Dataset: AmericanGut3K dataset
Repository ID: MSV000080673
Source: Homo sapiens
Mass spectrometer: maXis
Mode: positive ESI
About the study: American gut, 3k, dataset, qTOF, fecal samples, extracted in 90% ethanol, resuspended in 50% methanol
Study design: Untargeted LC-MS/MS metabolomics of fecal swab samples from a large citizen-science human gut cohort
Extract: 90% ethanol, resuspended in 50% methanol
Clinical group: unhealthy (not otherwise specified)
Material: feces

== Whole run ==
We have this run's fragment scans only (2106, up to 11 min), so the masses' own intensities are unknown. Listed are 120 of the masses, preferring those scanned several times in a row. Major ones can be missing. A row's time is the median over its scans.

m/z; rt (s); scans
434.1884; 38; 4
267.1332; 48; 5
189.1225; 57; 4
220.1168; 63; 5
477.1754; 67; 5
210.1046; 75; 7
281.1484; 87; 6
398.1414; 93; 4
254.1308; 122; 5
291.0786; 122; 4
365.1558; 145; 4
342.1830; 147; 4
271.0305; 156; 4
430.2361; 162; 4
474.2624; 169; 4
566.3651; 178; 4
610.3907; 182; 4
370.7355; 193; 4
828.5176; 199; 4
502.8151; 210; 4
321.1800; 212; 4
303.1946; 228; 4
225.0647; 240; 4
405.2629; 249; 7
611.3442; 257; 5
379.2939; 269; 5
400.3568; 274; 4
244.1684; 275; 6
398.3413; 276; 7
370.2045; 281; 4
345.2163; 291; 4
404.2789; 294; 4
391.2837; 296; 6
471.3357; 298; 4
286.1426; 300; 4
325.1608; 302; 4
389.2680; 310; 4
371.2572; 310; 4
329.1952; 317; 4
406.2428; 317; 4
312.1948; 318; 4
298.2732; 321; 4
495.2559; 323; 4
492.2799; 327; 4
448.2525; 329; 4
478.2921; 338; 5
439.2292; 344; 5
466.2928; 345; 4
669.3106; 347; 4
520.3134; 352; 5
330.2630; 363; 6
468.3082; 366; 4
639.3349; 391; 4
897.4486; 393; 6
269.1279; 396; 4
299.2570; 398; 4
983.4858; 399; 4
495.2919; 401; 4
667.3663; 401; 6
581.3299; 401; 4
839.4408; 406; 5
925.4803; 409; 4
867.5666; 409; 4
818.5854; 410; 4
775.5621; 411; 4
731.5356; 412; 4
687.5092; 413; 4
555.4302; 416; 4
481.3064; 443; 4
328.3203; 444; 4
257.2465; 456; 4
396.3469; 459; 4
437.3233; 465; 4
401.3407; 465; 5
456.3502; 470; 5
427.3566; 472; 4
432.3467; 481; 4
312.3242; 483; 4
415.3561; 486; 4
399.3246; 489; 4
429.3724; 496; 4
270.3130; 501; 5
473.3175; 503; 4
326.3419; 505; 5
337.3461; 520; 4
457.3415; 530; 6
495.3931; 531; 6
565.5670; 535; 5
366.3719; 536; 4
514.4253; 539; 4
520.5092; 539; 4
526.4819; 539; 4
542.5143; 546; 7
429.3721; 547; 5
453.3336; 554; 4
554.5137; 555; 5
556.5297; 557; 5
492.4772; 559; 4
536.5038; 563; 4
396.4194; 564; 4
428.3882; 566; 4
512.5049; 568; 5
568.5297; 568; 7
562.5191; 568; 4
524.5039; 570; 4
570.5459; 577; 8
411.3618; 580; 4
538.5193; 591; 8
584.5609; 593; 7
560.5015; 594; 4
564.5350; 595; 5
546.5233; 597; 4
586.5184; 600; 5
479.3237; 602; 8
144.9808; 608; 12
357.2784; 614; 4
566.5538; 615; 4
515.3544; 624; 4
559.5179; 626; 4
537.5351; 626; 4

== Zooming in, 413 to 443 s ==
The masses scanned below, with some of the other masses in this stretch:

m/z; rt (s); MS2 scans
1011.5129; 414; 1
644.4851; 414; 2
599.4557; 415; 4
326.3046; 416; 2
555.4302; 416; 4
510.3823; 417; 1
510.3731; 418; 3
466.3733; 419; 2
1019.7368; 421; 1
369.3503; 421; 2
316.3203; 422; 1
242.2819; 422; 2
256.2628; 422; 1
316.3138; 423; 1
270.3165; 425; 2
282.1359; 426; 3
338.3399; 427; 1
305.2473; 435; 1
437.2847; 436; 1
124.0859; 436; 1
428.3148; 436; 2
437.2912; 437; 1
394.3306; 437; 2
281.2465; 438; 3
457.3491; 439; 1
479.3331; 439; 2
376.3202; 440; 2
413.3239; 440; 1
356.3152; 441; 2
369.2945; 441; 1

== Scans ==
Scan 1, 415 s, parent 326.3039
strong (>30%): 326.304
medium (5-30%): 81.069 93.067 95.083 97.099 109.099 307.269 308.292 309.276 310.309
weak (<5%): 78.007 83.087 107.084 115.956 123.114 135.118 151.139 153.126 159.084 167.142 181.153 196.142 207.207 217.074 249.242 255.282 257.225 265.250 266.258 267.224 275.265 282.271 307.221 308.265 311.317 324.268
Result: The ion is C20H40NO2+. This scan alone may not settle the call.

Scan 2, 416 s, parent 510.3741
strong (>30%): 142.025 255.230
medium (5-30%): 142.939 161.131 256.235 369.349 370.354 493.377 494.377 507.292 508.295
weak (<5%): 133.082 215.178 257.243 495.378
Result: Best ion formula, uncertain: C29H53NO4P+. This scan alone may not settle the call.

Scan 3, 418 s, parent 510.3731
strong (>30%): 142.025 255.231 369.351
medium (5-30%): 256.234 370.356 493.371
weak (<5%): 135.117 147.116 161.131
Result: [M+H]+ of C29H52NO4P; probably CC(C)CCCC(C)C1CCC2C3CC=C4CC(OP(=O)(O)OCCN)CCC4(C)C3CCC12C or a near isomer. Class: Steroids and steroid derivatives. This scan alone may not settle the call.
Annotated peaks:
  142.025 C2H9NO4P+
  147.116 C11H15+
  369.351 C27H45+ (C2H8NO4P lost)
Possible structures for C29H52NO4P [M+H]+ (probability):
  CC(C)CCCC(C)C1CCC2C3CC=C4CC(OP(=O)(O)OCCN)CCC4(C)C3CCC12C: 0.29
  other: 0.71

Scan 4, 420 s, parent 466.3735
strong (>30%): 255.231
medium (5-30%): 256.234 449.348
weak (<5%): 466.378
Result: Unassigned.

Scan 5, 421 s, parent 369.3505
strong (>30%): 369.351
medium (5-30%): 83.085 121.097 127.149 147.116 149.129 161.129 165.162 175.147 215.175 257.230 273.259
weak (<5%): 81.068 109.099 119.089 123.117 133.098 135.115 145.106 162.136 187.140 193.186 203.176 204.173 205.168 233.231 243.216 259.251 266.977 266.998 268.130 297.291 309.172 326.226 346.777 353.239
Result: Best ion formula, uncertain: C27H45+.

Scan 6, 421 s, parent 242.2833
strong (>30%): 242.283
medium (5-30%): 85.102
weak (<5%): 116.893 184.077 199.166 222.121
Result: The ion is C16H36N+.
Annotated peaks:
  85.102 C6H13+ (C10H23N lost)
  242.283 precursor

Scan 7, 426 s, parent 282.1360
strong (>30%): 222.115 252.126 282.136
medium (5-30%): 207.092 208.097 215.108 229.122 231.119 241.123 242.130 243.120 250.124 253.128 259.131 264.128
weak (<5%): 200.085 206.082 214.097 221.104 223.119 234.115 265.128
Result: Losses from the precursor: CH2O to 252.126, C2H4O2 to 222.115. Tentative formulas, best first: C14H21ClN3O+ 0.28.

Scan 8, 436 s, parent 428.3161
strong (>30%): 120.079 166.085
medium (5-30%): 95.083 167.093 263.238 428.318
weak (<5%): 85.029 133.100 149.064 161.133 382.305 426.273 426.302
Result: [M+H]+ of C27H41NO3. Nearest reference: FA 18:2 amide of phenylalanine; the fit is partial. Double-bond position and branching are not determined.
Annotated peaks:
  120.079 C8H10N+
  166.085 C9H12NO2+
  382.305 C26H40NO+ (CH2O2 lost)

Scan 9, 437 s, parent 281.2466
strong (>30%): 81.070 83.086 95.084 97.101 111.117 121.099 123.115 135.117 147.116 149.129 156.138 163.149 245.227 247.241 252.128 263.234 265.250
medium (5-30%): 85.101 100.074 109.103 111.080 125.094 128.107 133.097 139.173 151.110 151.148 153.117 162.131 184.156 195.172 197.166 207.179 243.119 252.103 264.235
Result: The ion is C18H33O2+.

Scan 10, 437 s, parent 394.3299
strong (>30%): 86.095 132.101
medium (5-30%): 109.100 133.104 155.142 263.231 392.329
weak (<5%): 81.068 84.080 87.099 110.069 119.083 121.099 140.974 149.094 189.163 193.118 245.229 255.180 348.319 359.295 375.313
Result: Tentatively the lipid FA 18:2 amide of leucine (C24H43NO3, [M+H]+).
Annotated peaks:
  86.095 C5H12N+
  109.100 C8H13+
  132.101 C6H14NO2+
  149.094 C10H13O+
  155.142 C10H19O+
  189.163 C14H21+

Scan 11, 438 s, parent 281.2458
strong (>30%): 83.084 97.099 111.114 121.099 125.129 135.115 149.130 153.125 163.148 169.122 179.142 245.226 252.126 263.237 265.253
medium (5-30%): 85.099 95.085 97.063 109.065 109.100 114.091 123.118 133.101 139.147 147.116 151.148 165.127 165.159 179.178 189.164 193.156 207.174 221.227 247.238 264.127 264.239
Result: The ion is C18H33O2+.
Annotated peaks:
  83.084 C6H11+ (C12H22O2 lost)
  95.085 C7H11+ (C11H22O2 lost)
  97.063 C6H9O+ (C12H24O lost)
  109.065 C7H9O+ (C11H24O lost)
  109.100 C8H13+ (C10H20O2 lost)
  121.099 C9H13+ (C9H20O2 lost)
  133.101 C10H13+
  135.115 C10H15+ (C8H18O2 lost)
  139.147 C10H19+ (C8H14O2 lost)
  147.116 C11H15+
  151.148 C11H19+ (C7H14O2 lost)
  153.125 C10H17O+ (C8H16O lost)
  163.148 C12H19+ (C6H14O2 lost)
  165.127 C11H17O+ (C7H16O lost)
  169.122 C10H17O2+ (C8H16 lost)
  179.142 C12H19O+ (C6H14O lost)
  179.178 C13H23+ (C5H10O2 lost)
  193.156 C13H21O+ (C5H12O lost)
  207.174 C14H23O+ (C4H10O lost)
  245.226 C18H29+ (2 H2O lost)
  263.237 C18H31O+ (H2O lost)

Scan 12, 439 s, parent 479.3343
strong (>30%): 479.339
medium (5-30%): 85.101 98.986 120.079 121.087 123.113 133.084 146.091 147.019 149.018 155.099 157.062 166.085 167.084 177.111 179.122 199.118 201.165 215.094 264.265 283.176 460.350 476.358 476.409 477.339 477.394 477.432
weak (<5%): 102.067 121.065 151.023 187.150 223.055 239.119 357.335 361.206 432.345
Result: Small ions: 146.091 C5H12N3O2+, 85.101 C6H13+.

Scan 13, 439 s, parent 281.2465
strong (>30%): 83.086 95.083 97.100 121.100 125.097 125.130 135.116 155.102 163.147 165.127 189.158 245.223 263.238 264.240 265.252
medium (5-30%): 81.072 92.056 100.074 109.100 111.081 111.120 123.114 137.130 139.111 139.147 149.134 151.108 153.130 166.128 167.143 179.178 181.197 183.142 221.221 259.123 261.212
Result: Likely formula C18H32O2 ([M+H]+, ion C18H33O2+).

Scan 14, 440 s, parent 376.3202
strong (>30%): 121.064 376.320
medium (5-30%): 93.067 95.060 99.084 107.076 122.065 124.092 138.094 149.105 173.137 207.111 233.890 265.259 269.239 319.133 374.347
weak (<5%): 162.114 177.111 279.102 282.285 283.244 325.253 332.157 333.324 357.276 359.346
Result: The ion is C24H42NO2+.
Annotated peaks:
  121.064 C8H9O+
  376.320 precursor

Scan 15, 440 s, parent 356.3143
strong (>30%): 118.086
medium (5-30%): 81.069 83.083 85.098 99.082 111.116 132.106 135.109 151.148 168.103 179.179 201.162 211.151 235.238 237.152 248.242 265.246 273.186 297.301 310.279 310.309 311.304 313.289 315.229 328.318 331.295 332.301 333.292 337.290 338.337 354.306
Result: Tentatively N-Palmitoyl valine, CCCCCCCCCCCCCCCC(=O)NC(C(=O)O)C(C)C or a related isomer (C21H41NO3, [M+H]+).

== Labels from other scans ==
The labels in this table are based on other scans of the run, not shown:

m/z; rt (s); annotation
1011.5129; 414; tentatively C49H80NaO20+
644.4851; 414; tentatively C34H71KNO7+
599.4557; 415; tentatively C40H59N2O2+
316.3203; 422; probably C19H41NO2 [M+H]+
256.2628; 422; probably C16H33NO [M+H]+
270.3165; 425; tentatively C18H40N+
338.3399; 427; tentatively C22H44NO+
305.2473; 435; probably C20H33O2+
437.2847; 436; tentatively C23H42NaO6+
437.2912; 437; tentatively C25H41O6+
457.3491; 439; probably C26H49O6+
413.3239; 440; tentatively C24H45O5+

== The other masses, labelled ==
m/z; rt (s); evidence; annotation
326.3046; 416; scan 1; probably C20H40NO2+
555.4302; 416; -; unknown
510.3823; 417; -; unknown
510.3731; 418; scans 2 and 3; likely CC(C)CCCC(C)C1CCC2C3CC=C4CC(OP(=O)(O)OCCN)CCC4(C)C3CCC12C or an isomer, C29H52NO4P [M+H]+
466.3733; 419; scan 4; unknown
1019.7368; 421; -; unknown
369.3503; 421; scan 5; tentatively C27H45+
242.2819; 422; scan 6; C16H36N+
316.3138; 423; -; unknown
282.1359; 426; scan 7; unknown
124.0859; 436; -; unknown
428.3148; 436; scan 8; tentatively FA 18:2 amide of phenylalanine or an isomer, C27H41NO3 [M+H]+
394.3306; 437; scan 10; tentatively FA 18:2 amide of leucine, C24H43NO3 [M+H]+
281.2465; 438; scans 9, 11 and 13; probably C18H32O2 [M+H]+
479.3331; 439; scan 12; unknown
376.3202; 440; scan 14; C24H42NO2+
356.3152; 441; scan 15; tentatively N-Palmitoyl valine or an isomer, C21H41NO3 [M+H]+
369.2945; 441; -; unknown